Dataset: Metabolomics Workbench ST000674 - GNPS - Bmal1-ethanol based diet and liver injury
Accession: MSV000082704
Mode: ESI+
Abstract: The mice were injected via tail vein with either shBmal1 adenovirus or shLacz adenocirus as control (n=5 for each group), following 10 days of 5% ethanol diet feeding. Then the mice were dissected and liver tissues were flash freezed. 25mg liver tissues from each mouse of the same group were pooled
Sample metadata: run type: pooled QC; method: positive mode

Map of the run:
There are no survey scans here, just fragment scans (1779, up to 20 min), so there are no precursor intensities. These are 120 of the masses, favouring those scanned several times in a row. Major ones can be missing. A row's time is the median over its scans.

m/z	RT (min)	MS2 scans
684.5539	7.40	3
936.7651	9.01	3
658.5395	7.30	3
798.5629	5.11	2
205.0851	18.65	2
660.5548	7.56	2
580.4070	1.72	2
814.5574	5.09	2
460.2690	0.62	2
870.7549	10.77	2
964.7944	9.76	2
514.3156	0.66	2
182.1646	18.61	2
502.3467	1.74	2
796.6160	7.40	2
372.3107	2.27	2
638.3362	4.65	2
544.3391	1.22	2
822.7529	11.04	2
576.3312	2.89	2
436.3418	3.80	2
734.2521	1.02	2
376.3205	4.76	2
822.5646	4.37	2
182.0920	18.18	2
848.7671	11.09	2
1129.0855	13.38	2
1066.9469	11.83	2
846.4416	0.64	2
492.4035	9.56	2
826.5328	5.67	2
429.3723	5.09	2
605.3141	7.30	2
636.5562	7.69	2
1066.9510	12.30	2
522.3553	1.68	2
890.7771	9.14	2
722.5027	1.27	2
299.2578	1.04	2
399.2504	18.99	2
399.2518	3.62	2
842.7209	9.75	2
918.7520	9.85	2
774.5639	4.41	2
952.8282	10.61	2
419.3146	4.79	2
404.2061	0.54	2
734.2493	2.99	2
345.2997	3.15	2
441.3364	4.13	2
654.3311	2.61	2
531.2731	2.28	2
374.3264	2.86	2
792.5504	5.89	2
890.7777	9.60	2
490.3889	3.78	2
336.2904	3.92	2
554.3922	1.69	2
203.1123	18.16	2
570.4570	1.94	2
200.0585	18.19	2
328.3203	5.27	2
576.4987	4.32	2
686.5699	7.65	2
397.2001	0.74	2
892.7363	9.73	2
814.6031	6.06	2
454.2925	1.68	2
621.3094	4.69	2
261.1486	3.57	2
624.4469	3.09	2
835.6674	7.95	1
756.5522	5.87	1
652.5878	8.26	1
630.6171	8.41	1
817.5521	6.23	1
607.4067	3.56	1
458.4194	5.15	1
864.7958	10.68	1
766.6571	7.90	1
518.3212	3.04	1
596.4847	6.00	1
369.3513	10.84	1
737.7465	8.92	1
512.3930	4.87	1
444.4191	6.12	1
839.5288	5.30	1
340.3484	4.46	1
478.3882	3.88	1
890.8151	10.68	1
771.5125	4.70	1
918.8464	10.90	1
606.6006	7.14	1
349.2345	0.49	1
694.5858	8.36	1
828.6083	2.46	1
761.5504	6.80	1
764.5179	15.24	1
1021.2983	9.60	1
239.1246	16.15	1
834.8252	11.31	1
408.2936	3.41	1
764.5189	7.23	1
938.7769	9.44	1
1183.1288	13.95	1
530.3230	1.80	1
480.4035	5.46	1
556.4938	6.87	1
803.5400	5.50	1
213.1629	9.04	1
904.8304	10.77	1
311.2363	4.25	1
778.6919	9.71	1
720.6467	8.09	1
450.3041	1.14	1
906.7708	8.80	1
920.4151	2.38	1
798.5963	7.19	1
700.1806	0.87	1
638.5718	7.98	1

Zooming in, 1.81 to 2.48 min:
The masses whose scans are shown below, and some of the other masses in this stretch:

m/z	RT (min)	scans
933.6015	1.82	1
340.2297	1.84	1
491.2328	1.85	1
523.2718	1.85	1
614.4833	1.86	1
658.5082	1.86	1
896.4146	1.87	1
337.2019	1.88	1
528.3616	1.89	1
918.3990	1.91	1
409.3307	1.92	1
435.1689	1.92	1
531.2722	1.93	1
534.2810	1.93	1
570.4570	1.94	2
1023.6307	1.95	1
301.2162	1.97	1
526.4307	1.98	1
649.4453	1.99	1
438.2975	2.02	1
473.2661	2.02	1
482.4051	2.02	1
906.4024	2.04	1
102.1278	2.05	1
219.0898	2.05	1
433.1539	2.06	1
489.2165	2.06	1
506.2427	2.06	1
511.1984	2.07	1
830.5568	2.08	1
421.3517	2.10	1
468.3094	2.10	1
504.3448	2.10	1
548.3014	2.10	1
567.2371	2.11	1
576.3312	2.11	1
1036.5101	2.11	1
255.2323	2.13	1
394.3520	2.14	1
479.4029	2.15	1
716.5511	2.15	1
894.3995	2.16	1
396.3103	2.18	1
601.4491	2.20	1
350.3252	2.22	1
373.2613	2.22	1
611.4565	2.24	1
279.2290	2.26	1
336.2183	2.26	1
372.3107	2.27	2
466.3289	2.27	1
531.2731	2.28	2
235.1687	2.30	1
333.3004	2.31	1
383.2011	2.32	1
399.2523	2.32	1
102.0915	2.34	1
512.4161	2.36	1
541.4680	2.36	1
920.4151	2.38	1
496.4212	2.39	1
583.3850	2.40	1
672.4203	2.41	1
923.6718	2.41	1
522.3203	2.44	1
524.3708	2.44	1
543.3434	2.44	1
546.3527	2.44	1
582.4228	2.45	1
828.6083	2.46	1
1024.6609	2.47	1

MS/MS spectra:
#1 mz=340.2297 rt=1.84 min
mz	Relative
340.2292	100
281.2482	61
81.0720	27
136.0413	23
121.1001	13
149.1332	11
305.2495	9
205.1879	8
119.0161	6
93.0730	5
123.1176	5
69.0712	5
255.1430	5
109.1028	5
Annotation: Low-mass fragments fit 149.1332 C11H17+, 123.1176 C9H15+. Formula: undetermined. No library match.

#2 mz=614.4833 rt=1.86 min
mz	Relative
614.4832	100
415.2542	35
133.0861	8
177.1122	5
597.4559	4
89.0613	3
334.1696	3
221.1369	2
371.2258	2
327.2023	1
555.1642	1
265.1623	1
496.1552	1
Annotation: C31H68NO10+; most likely C31H64O10 as [M+NH4]+. No structure assigned. Estimated probability 0.84.
Ranked candidates for C31H64O10 [M+NH4]+: CCCCCCCCCCCCCOCCOCCOCCOCCOCCOCCOCCOCCOCCO, p=0.05 | CCCCCCCC(CCCCC)OCCOCCOCCOCCOCCOCCOCCOCCOCCO, p=0.05 | CCCCCCCCCCCC(C)OCCOCCOCCOCCOCCOCCOCCOCCOCCO (in silico), p=0.03 | not listed, p=0.87
Annotated peaks: 133.0861 C6H13O3+ | 177.1122 C8H17O4+ | 371.2258 C16H35O9+ | 415.2542 C18H39O10+ | 597.4559 C31H65O10+ (NH3 lost) | 614.4832 C31H68NO10+ precursor

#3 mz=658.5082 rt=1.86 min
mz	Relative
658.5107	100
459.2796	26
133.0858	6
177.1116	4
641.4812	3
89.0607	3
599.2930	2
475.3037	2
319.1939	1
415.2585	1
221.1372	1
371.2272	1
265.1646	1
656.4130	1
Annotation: C33H72NO11+; most likely C33H68O11 as [M+NH4]+. No structure assigned. Estimated probability 0.70.
Ranked candidates for C33H68O11 [M+NH4]+: CCCCCCCCCCCC(C)OCCOCCOCCOCCOCCOCCOCCOCCOCCOCCO, p=0.28 | C13-Alcohol-10-ethoxylate, CCCCCCCCCCCCCOCCOCCOCCOCCOCCOCCOCCOCCOCCOCCO, p=0.10 | not listed, p=0.62
Annotated peaks: 89.0607 C4H9O2+ | 133.0858 C6H13O3+ | 177.1116 C8H17O4+ | 459.2796 C20H43O11+ | 641.4812 C33H69O11+ (NH3 lost) | 658.5107 C33H72NO11+ precursor

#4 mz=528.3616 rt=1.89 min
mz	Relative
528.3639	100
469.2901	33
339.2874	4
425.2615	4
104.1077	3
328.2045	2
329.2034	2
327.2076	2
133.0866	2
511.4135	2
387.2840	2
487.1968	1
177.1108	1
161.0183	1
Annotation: Precursor loses C3H9N to 469.2901. Low-mass fragments fit 133.0866 C6H13O3+, 104.1077 C5H14NO+. Formula: undetermined. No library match.

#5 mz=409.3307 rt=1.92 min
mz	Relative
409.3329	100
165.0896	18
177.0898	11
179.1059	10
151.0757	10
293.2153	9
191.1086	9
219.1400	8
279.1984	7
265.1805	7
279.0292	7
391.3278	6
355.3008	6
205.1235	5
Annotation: Precursor loses 3 H2O to 355.3008. Formula: undetermined. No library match.

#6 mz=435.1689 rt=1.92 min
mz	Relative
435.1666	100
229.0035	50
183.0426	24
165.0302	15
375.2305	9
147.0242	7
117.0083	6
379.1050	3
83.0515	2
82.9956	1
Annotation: Candidate ion formulas, none certain: C20H27N4O5S+ 0.10. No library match.

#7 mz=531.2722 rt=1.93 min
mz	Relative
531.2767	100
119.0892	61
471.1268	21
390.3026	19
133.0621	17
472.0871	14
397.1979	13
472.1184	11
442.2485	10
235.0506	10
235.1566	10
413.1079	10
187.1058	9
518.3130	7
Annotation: Ion formula probably C33H39O6+. This ion alone may not settle the call.

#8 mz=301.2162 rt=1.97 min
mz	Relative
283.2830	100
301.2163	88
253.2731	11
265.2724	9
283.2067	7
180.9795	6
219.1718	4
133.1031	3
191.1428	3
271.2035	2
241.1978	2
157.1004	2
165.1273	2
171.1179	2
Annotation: Ion formula probably C20H29O2+. May be an in-source fragment. Some main peaks are unassigned, so the spectrum may be mixed.

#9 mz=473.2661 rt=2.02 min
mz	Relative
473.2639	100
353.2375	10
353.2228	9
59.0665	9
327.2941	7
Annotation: Ion formula probably C22H43NaO7P+. This ion alone may not settle the call.

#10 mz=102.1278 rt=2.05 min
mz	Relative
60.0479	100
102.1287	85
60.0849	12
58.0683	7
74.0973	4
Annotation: Ion formula probably C6H16N+.

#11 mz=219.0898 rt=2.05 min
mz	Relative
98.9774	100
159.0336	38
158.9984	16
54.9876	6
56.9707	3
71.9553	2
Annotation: Likely metal adduct ion. Estimated probability 0.71.

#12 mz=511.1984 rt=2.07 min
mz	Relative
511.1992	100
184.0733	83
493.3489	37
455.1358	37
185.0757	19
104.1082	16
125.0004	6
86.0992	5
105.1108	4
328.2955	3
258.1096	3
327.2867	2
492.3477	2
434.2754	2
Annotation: Precursor loses C4H8 to 455.1358. Low-mass fragments fit 104.1082 C5H14NO+. Commonly read as 104.1082 (choline), though other structures fit. Formula: undetermined. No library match.

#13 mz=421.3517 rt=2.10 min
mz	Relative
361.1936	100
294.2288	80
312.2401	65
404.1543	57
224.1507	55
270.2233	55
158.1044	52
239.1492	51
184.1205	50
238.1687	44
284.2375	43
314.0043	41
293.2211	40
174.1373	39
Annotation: Ion formula probably C23H49O6+. This ion alone may not settle the call. Some main peaks are unassigned, so the spectrum may be mixed.

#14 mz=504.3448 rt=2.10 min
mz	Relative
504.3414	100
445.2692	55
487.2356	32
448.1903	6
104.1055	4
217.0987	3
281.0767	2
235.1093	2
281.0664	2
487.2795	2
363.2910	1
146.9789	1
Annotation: Ion formula probably C24H52NNaO6P+. Estimated probability 0.70. Likely class: Glycerophospholipids.
Annotated peaks: 445.2692 C21H43NaO6P+ (C3H9N lost) | 504.3414 C24H52NNaO6P+ precursor

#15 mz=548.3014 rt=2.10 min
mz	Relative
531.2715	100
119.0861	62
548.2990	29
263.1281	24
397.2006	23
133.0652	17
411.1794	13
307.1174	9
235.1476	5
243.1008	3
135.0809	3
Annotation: C33H42NO6+; most likely C33H38O6 as [M+NH4]+. No structure assigned. Estimated probability 0.90.
Annotated peaks: 119.0861 C9H11+ | 133.0652 C9H9O+ | 235.1476 C18H19+ | 263.1281 C15H19O4+ | 307.1174 C16H19O6+ | 397.2006 C24H29O5+ | 411.1794 C24H27O6+ | 548.2990 C33H42NO6+ precursor

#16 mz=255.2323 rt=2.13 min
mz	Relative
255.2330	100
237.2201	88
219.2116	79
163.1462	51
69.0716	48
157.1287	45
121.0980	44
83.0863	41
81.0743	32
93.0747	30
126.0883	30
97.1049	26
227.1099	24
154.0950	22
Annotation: C16H31O2+; most likely C16H30O2 as [M+H]+. No structure assigned.

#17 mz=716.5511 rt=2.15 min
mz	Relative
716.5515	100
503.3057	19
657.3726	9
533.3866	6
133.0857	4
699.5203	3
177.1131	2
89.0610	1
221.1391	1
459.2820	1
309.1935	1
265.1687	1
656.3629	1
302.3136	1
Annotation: Tentatively CCCCCCCCCCCCCCOCCOCCOCCOCCOCCOCCOCCOCCOCCOCCOCCO or a related isomer (C36H74O12, [M+NH4]+). Estimated probability 0.61. Likely class: Organooxygen compounds.
Annotated peaks: 89.0610 C4H9O2+ | 133.0857 C6H13O3+ | 177.1131 C8H17O4+ | 221.1391 C10H21O5+ | 459.2820 C20H43O11+ | 503.3057 C22H47O12+ | 716.5515 C36H78NO12+ precursor

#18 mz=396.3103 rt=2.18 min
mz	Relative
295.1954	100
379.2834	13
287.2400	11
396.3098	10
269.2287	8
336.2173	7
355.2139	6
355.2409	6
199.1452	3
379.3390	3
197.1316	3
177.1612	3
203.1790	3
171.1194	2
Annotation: Composition C23H42NO4+; not identified further. Some main peaks are unassigned, so the spectrum may be mixed.

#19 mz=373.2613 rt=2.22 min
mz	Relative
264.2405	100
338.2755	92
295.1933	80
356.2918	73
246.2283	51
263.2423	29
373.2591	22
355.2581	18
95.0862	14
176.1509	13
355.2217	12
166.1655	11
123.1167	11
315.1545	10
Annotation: Low-mass fragments fit 123.1167 C9H15+, 95.0862 C7H11+. Formula: undetermined. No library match.

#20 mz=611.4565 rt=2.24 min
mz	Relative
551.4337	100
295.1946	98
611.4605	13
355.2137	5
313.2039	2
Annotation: Candidate ion formulas, none certain: C41H59N2O2+ 0.14. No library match.

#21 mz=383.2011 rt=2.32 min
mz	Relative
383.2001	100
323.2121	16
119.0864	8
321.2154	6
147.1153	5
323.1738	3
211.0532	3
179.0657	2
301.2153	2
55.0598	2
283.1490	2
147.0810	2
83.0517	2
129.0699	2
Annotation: Low-mass fragments fit 129.0699 C10H9+, 119.0864 C9H11+. Formula: undetermined. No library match.

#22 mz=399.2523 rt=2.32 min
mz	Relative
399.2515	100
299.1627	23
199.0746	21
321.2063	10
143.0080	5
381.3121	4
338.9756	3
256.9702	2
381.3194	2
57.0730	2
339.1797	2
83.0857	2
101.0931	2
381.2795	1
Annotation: Tentatively Tri(butoxyethyl)phosphate, CCCCOCCOP(=O)(OCCOCCCC)OCCOCCCC (C18H39O7P, [M+H]+).

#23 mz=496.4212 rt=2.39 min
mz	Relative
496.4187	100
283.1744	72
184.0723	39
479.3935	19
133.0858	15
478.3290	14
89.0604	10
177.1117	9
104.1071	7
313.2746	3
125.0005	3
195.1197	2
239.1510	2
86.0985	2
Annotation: Low-mass fragments fit 104.1071 C5H14NO+, 89.0604 C4H9O2+. Formula: undetermined. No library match.

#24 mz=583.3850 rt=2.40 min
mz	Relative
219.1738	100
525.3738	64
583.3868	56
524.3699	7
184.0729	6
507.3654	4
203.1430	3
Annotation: Ion formula probably C33H51N4O5+. Estimated probability 0.57.
Ranked candidates for C33H47N3O5 [M+NH4]+: CC(C)(C)c1cc(Cn2c(=O)[nH]c(=O)n(Cc3cc(C(C)(C)C)c(O)c(C(C)(C)C)c3)c2=O)cc(C(C)(C)C)c1O, p=0.46 | not listed, p=0.54
Annotated peaks: 219.1738 C15H23O+ | 583.3868 C33H51N4O5+ precursor

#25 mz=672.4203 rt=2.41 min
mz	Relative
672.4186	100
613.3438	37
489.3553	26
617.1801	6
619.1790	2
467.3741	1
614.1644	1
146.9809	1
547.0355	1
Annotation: Ion formula probably C33H64NNaO9P+. A better scan would help confirm this.

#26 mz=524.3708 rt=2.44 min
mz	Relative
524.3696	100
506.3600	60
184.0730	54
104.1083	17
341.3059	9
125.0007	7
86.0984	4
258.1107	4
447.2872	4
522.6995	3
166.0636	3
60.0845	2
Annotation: Lipid: LPC 18:0 (C26H54NO7P, [M+H]+).
Annotated peaks: 104.1083 C5H14NO+ | 125.0007 C2H6O4P+ | 166.0636 C5H13NO3P+ | 184.0730 C5H15NO4P+ | 258.1107 C8H21NO6P+ | 341.3059 C21H41O3+ | 447.2872 C23H44O6P+ | 506.3600 C26H53NO6P+ (H2O lost) | 524.3696 C26H55NO7P+ precursor

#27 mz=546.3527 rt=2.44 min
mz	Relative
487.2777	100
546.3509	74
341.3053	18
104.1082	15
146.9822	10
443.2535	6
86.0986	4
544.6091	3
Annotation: Comes out with scan 26, and together they fit one molecule, C26H54NO7P, as [M+H]+ there and [M+Na]+ here. LPC 18:0, C26H54NO7P, [M+Na]+ (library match). Class: lysophosphatidylcholine.
Annotated peaks: 104.1082 C5H14NO+ | 146.9822 C2H5NaO4P+ | 341.3053 C21H41O3+ | 443.2535 C21H41NaO6P+ | 487.2777 C23H45NaO7P+ (C3H9N lost) | 546.3509 C26H54NNaO7P+ precursor

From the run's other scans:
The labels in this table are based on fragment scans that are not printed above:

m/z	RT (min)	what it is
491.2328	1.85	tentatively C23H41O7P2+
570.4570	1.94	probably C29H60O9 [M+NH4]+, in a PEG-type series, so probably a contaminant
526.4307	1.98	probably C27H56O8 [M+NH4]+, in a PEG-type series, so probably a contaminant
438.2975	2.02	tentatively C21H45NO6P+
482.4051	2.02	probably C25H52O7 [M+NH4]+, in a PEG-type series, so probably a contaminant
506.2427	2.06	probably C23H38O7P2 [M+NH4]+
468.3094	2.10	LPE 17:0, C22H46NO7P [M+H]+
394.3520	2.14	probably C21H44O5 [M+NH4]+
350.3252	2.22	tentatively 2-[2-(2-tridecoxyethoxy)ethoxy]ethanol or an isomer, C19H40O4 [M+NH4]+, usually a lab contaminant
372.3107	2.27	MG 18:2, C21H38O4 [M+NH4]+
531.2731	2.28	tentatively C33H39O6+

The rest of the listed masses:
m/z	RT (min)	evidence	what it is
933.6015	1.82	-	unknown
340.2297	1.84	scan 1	unknown
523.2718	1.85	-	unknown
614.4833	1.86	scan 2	probably C31H64O10 [M+NH4]+, in a PEG-type series, so probably a contaminant
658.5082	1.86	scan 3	probably C33H68O11 [M+NH4]+, in a PEG-type series, so probably a contaminant
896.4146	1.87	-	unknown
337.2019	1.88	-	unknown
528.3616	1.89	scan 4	unknown
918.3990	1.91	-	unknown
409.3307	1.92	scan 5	unknown
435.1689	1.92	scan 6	unknown
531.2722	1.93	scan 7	tentatively C33H39O6+
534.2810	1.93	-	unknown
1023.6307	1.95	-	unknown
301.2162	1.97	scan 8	tentatively C20H29O2+ (the spectrum may be mixed)
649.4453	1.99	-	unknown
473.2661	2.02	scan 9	tentatively C22H43NaO7P+
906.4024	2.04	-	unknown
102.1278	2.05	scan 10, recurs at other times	tentatively C6H16N+ (perhaps background, or a peak's tail)
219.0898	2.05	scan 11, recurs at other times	probably a metal adduct ion (perhaps background, or a peak's tail)
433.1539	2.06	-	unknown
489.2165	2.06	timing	probably [M+H]+ of the molecule that gives 506.2427 (C23H38O7P2)
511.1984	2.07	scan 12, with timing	probably [M+Na]+ of the molecule that gives 506.2427 (C23H38O7P2)
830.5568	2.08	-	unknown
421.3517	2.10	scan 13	tentatively C23H49O6+ (the spectrum may be mixed)
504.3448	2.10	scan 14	tentatively C24H52NNaO6P+
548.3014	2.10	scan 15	probably C33H38O6 [M+NH4]+
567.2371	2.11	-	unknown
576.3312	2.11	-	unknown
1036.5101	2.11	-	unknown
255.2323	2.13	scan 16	probably C16H30O2 [M+H]+
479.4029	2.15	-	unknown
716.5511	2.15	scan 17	tentatively CCCCCCCCCCCCCCOCCOCCOCCOCCOCCOCCOCCOCCOCCOCCOCCO or an isomer, C36H74O12 [M+NH4]+, usually a lab contaminant
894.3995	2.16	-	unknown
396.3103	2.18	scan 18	probably C23H42NO4+ (the spectrum may be mixed)
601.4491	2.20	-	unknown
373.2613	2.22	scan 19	unknown
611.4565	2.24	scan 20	unknown
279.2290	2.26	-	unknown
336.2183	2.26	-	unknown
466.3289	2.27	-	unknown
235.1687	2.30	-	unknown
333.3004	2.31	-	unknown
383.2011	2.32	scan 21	unknown
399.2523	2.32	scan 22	tentatively Tri(butoxyethyl)phosphate, C18H39O7P [M+H]+, usually a lab contaminant
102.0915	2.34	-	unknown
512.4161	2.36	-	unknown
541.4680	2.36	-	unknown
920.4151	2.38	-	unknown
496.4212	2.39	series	probably a PEG-type polymer or detergent, one of a series 44.026 Da apart in neutral mass
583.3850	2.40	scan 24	tentatively C33H51N4O5+
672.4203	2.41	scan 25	tentatively C33H64NNaO9P+
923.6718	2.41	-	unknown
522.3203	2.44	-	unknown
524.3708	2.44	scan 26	LPC 18:0, C26H54NO7P [M+H]+
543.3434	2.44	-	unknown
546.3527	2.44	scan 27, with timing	probably [M+Na]+ of the molecule that gives 524.3708 (LPC 18:0)
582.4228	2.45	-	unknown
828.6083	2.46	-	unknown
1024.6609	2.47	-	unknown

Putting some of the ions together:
- At 2.06 min, 3 masses probably come from one molecule, C23H38O7P2: 506.2427 [M+NH4]+, 489.2165 [M+H]+ and 511.1984 [M+Na]+.
- At 2.44 min, 2 masses probably come from one molecule, LPC 18:0 (C26H54NO7P): 524.3708 [M+H]+ and 546.3527 [M+Na]+.